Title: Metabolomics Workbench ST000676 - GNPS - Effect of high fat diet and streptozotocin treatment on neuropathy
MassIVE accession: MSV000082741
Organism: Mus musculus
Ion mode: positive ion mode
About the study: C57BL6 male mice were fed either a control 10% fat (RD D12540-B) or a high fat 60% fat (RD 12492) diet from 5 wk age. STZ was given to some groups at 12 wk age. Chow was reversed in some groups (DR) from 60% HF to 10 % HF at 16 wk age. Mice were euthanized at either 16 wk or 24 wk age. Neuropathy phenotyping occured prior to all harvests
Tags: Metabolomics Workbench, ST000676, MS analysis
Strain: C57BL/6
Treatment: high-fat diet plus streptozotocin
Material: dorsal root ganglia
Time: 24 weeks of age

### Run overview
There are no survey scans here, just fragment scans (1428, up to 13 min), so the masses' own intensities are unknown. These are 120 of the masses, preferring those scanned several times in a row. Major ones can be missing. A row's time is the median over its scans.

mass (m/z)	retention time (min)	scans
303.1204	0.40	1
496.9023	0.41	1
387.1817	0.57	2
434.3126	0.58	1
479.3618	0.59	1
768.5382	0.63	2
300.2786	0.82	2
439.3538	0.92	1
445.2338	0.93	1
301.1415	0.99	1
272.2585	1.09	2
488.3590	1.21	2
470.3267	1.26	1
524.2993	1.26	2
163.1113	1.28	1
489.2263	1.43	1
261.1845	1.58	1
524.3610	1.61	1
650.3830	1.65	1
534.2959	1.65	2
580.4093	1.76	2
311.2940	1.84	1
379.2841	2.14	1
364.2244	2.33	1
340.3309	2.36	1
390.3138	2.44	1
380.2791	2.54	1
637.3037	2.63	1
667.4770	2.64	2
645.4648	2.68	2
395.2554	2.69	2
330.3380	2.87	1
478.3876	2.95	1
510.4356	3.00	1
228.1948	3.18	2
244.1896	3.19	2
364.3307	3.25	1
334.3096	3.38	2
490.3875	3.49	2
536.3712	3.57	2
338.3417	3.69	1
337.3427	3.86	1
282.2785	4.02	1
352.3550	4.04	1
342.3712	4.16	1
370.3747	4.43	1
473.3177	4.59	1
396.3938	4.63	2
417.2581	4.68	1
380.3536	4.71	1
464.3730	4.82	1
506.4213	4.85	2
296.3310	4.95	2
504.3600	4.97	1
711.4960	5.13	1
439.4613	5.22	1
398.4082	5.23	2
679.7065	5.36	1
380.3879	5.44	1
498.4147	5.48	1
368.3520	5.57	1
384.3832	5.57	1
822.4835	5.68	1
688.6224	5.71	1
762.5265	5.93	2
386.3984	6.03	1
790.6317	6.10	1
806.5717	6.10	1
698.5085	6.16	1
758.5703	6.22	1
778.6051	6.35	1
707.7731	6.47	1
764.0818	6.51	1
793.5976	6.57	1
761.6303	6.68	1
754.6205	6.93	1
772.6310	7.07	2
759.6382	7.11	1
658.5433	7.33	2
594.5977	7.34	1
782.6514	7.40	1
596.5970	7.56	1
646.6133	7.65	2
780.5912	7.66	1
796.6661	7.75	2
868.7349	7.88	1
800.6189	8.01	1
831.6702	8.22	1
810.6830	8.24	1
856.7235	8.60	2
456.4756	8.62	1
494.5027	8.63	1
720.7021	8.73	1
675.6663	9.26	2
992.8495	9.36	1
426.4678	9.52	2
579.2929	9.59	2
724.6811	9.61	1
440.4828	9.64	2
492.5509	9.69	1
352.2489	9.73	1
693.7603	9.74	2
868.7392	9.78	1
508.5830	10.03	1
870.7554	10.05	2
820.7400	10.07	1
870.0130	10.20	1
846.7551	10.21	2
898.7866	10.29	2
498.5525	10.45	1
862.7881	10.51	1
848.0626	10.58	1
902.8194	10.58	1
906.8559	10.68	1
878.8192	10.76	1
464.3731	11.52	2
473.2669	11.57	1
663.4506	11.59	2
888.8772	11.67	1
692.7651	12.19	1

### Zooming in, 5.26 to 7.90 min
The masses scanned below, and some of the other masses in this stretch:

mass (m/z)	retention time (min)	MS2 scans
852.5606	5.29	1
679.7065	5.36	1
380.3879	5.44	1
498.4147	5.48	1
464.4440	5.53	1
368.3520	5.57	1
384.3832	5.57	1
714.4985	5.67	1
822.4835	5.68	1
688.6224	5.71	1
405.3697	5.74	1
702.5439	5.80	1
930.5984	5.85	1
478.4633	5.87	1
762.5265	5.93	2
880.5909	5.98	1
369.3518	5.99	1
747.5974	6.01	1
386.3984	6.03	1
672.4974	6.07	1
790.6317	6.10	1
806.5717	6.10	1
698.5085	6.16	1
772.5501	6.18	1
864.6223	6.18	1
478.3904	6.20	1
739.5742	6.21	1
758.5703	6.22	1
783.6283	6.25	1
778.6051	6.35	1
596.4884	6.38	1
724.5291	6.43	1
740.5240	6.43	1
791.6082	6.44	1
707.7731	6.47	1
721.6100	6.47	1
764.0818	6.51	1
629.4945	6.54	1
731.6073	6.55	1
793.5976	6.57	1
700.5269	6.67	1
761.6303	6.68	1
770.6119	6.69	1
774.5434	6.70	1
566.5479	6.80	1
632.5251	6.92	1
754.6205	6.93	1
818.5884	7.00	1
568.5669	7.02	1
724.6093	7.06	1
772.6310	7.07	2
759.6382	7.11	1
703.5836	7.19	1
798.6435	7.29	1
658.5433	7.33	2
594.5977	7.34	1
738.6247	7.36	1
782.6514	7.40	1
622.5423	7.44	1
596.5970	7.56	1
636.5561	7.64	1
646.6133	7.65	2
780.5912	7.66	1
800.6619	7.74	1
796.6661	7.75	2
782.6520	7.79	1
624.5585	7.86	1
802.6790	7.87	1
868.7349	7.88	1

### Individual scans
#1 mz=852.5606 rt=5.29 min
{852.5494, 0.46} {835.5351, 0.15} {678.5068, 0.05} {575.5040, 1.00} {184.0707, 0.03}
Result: Ion C43H83NO13P+, likely [M+NH4]+ of C43H79O13P; structure open. (p = 0.97). Likely class: Glycerophospholipids.
Peaks:
  852.5494 = C43H83NO13P+ (precursor)
  835.5351 = C43H80O13P+
  678.5068 = C36H73NO8P+
  575.5040 = C37H67O4+

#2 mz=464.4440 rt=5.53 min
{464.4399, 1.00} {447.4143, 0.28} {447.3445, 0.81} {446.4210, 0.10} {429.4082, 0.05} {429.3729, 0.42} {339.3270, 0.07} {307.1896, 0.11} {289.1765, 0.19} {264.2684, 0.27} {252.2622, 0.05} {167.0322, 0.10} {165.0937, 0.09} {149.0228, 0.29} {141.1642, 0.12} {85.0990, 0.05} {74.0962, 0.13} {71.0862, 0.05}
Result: Cer 18:1;O2/12:0, C30H59NO3, [M+H-H2O]+; ceramide by its class-specific fragments.
Peaks:
  429.4082 = C30H53O+
  339.3270 = C22H43O2+
  264.2684 = C18H34N+
  141.1642 = C10H21+
  74.0962 = C4H12N+
  71.0862 = C5H11+

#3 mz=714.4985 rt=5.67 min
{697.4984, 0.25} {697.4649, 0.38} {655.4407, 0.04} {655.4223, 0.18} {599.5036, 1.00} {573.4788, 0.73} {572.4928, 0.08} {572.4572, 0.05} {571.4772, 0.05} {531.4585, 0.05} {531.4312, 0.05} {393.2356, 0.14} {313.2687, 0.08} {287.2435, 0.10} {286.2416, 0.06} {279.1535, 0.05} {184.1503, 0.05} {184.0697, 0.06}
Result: Losses from the precursor: C3H9N to 655.4223, C2H8NO4P to 573.4788. No confident formula. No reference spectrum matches.

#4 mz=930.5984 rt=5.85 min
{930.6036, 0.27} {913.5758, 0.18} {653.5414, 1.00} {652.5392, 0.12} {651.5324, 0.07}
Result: Probably PI 40:6, C49H83O13P, as [M+NH4]+. The selected precursor is its M+2 isotope peak. (p = 0.84)

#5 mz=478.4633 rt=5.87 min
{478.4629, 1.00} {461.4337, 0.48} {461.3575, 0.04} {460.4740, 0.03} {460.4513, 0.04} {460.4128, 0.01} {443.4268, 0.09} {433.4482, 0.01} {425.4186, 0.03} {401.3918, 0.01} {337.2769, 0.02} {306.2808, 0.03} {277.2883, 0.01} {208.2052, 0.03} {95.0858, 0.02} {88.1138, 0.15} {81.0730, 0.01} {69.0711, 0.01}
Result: Losses from the precursor: NH3 to 461.4337, H2O + NH3 to 443.4268. No confident formula. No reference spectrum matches.

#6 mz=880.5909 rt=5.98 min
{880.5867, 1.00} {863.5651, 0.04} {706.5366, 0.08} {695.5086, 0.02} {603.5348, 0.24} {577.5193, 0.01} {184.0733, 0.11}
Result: Composition C45H87NO13P+; not identified further. (p = 0.93). Likely class: Glycerophospholipids. This scan alone may not settle the call.
Peaks:
  880.5867 = C45H87NO13P+ (precursor)
  863.5651 = C45H84O13P+
  706.5366 = C38H77NO8P+
  695.5086 = C40H71O9+
  603.5348 = C39H71O4+
  577.5193 = C37H69O4+
  184.0733 = C5H15NO4P+

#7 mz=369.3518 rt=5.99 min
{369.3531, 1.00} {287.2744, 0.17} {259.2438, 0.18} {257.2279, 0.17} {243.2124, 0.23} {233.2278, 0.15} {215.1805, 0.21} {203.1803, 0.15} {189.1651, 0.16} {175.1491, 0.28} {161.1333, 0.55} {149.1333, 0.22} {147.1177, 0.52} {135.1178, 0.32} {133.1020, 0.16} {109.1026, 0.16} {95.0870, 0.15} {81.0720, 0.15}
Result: Tentative composition C27H45+. May be an in-source fragment.

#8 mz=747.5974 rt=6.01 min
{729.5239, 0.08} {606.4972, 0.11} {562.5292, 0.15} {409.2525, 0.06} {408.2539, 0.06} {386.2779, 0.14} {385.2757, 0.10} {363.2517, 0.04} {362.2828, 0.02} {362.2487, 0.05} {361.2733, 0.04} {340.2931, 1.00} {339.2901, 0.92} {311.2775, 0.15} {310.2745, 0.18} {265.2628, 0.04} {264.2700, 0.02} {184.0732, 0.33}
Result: Tentative composition C41H84N2O7P+. (p = 0.75).
Peaks:
  562.5292 = C33H73NO3P+
  362.2487 = C25H32NO+
  310.2745 = C19H36NO2+
  184.0732 = C5H15NO4P+

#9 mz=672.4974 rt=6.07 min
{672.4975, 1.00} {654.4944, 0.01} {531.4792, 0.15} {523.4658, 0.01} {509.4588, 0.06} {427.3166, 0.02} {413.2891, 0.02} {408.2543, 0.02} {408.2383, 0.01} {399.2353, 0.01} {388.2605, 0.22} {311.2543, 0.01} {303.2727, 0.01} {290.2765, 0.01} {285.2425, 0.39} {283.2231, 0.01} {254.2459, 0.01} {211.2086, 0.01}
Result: Tentatively the lipid PE O-32:3 (C37H70NO7P, [M+H]+). (p = 0.66).
Peaks:
  672.4975 = C37H71NO7P+ (precursor)
  531.4792 = C35H63O3+
  388.2605 = C20H39NO4P+
  285.2425 = C17H33O3+

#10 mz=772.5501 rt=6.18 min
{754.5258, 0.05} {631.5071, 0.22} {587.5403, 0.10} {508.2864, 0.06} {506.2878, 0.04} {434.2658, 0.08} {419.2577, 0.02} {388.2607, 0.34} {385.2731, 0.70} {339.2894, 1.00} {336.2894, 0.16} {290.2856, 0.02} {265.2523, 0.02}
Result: Tentatively the lipid PS O-36:3 (C42H78NO9P, [M+H]+). (p = 0.57).
Peaks:
  631.5071 = C36H72O6P+
  587.5403 = C39H71O3+
  434.2658 = C21H41NO6P+
  339.2894 = C21H39O3+
  336.2894 = C21H38NO2+

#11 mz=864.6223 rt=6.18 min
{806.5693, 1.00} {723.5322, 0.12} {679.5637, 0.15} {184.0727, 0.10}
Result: Tentative composition C46H88NO13+. The selected precursor is its M+2 isotope peak. (p = 0.62)

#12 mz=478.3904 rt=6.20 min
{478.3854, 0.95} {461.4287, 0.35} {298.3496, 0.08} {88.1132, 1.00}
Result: Composition C29H52NO4+; not identified further. This scan alone may not settle the call.

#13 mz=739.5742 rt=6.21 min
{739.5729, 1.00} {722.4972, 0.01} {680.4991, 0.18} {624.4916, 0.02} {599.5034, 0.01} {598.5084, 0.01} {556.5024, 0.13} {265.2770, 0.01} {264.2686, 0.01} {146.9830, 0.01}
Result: Ion C40H81N2NaO6P+, likely [M+Na]+ of C40H81N2O6P; structure open. (p = 0.87). Likely class: Sphingolipids.
Peaks:
  739.5729 = C40H81N2NaO6P+ (precursor)
  680.4991 = C37H72NNaO6P+
  264.2686 = C18H34N+

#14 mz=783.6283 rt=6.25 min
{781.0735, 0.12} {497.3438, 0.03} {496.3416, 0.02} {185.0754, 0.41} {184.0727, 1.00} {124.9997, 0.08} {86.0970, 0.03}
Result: Tentatively the lipid SM 40:4;O2 (C45H85N2O6P, [M+H]+). The selected precursor is its M+2 isotope peak. (p = 0.56)

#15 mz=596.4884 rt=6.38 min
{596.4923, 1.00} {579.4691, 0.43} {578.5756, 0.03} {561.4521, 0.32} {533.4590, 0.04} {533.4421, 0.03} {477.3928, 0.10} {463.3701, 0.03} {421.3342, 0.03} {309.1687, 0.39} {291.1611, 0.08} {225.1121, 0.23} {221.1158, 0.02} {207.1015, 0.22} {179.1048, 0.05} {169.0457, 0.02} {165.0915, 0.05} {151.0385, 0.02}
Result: Losses from the precursor: H2O + NH3 to 561.4521. By mass alone: 165.0915 C10H13O2+. No confident formula. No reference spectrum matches.

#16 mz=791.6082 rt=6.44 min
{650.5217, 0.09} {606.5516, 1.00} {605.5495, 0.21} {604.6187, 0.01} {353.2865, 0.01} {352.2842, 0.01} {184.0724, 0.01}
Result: Tentative composition C46H84N2O6P+. Another ion of the same compound would help confirm this. (p = 0.54)

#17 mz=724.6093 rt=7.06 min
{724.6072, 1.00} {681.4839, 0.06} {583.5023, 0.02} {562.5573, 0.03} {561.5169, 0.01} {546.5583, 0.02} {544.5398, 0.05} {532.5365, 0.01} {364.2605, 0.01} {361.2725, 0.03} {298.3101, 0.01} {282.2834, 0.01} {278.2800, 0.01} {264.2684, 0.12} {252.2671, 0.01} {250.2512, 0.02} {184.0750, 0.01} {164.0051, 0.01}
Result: Composition C43H82NO7+; not identified further. (p = 0.93). Likely class: Sphingolipids.
Peaks:
  724.6072 = C43H82NO7+ (precursor)
  562.5573 = C37H72NO2+
  546.5583 = C37H72NO+
  364.2605 = C22H36O4+•
  361.2725 = C23H37O3+
  298.3101 = C19H40NO+
  264.2684 = C18H34N+
  252.2671 = C17H34N+
  250.2512 = C17H32N+
  184.0750 = C12H10NO+

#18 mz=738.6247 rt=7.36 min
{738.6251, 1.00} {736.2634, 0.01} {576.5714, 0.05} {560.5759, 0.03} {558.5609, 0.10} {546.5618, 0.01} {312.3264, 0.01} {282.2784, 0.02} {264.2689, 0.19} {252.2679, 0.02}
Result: Composition C44H84NO7+; not identified further. (p = 0.98).
Peaks:
  738.6251 = C44H84NO7+ (precursor)
  576.5714 = C38H74NO2+
  560.5759 = C38H74NO+
  558.5609 = C38H72NO+
  546.5618 = C37H72NO+
  282.2784 = C18H36NO+
  264.2689 = C18H34N+
  252.2679 = C17H34N+

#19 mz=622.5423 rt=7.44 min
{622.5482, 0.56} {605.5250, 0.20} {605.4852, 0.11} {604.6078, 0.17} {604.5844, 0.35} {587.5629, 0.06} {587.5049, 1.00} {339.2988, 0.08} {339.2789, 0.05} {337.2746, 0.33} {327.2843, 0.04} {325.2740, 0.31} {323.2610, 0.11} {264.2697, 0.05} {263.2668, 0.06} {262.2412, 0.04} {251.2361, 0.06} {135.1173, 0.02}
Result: [M+NH4]+ of DG 17:1_18:2, C38H68O5 (rule-based lipid annotation). Chain lengths come from the fragments; sn-positions and double-bond positions are open.
Peaks:
  587.5049 = C38H67O4+
  337.2746 = C21H37O3+
  325.2740 = C20H37O3+
  323.2610 = C23H33N+•
  264.2697 = C18H34N+
  251.2361 = C17H31O+

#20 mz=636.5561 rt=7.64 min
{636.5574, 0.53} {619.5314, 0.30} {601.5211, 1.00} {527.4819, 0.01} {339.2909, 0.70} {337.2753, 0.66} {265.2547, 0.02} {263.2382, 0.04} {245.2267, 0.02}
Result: Composition C39H74NO5+; not identified further. (p = 1.00). Likely class: Glycerolipids.
Peaks:
  636.5574 = C39H74NO5+ (precursor)
  619.5314 = C39H71O5+
  601.5211 = C39H69O4+
  263.2382 = C18H31O+

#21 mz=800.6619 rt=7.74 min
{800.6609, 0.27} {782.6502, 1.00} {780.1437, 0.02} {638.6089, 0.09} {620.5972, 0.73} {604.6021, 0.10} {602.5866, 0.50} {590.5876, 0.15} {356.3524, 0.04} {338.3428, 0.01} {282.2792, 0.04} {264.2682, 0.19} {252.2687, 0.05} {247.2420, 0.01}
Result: Composition C46H90NO9+; not identified further. (p = 1.00). Likely class: Fatty Acyls.
Peaks:
  800.6609 = C46H90NO9+ (precursor)
  782.6502 = C46H88NO8+
  638.6089 = C40H80NO4+
  620.5972 = C40H78NO3+
  604.6021 = C40H78NO2+
  602.5866 = C40H76NO2+
  590.5876 = C39H76NO2+
  356.3524 = C22H46NO2+
  264.2682 = C18H34N+
  252.2687 = C17H34N+

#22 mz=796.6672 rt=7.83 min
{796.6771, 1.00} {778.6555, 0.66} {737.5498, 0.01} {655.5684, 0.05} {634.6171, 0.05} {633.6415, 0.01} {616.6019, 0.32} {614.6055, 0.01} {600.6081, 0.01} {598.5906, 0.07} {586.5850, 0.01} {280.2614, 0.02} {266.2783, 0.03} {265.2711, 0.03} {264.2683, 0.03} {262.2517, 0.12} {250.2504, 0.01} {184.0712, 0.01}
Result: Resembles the [M+H]+ spectrum of HexCer 42:2;O2 (m/z 810.6817); the precursor differs by -CH2. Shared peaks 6, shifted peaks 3. That gives C47H89NO8 ([M+H]+). Most simply one CH2 fewer (demethylated form or lower homolog), position undetermined. The link is tentative.
Peaks:
  778.6555 = C47H88NO7+
  616.6019 = C41H78NO2+
  614.6055 = C38H80NO4+
  598.5906 = C41H76NO+
  262.2517 = C18H32N+

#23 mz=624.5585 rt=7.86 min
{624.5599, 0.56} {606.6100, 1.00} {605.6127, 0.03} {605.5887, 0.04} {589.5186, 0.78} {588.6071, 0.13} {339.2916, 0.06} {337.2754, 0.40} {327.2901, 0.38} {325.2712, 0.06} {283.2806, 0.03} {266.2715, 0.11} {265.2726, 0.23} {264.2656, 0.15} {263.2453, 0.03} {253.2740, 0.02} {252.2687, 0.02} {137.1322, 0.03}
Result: Formula only (level 4): ion C38H74NO5+; adduct uncertain.
Peaks:
  624.5599 = C38H74NO5+ (precursor)
  589.5186 = C38H69O4+
  337.2754 = C24H35N+•
  327.2901 = C20H39O3+

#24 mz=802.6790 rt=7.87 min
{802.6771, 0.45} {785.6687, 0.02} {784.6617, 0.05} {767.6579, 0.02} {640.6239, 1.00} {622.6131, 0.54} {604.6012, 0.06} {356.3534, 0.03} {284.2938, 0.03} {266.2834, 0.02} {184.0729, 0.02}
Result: Composition C46H92NO9+; not identified further. (p = 0.98). Likely class: Sphingolipids.
Peaks:
  802.6771 = C46H92NO9+ (precursor)
  784.6617 = C46H90NO8+
  640.6239 = C40H82NO4+
  622.6131 = C40H80NO3+
  604.6012 = C40H78NO2+

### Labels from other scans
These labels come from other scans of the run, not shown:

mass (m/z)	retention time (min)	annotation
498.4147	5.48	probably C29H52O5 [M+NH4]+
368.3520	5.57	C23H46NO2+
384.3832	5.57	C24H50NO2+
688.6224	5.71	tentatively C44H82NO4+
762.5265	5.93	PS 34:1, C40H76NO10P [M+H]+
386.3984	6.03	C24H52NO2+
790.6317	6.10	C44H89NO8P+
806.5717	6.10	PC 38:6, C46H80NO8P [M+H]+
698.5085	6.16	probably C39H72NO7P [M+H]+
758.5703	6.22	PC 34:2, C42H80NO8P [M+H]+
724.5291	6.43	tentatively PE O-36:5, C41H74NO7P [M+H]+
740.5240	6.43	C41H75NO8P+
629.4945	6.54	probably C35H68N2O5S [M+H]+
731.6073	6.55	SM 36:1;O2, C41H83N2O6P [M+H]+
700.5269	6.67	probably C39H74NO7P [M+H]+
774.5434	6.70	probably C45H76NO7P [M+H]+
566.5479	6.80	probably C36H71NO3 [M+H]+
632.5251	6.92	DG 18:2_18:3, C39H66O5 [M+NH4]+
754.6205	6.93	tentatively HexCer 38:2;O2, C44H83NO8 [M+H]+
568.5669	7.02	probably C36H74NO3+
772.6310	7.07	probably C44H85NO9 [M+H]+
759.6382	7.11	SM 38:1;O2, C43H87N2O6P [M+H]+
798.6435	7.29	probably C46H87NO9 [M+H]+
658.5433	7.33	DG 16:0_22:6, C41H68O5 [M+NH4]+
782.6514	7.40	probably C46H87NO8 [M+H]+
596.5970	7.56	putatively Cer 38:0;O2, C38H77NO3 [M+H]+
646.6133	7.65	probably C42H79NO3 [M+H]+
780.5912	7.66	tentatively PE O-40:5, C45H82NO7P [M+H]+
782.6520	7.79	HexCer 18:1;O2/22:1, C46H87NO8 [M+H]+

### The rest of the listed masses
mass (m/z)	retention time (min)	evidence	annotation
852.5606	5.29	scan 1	probably C43H79O13P [M+NH4]+
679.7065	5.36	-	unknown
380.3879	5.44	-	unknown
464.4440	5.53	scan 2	Cer 18:1;O2/12:0, C30H59NO3 [M+H-H2O]+
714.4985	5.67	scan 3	unknown
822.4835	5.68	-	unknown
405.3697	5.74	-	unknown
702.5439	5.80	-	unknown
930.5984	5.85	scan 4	perhaps an isotope peak of C49H87NO13P+
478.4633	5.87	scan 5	unknown
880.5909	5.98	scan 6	probably C45H87NO13P+
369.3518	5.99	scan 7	tentatively C27H45+
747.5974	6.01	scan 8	tentatively C41H84N2O7P+
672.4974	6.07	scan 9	tentatively PE O-32:3, C37H70NO7P [M+H]+
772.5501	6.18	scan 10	tentatively PS O-36:3, C42H78NO9P [M+H]+
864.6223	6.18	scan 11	perhaps an isotope peak of C46H88NO13+
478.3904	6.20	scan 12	probably C29H52NO4+
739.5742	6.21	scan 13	probably C40H81N2O6P [M+Na]+
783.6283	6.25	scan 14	perhaps an isotope peak of C45H86N2O6P+
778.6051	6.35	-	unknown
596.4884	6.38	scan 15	unknown
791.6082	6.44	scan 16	tentatively C46H84N2O6P+
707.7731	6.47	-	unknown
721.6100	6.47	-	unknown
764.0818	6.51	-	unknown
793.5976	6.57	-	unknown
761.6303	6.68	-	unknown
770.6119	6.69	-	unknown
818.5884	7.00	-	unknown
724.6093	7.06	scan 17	C43H82NO7+
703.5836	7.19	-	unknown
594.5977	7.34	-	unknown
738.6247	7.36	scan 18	C44H84NO7+
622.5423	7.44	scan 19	DG 17:1_18:2, C38H68O5 [M+NH4]+
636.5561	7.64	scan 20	C39H74NO5+
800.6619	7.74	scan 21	C46H90NO9+
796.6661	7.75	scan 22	probably C47H89NO8 [M+H]+
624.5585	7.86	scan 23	C38H74NO5+
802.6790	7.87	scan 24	C46H92NO9+
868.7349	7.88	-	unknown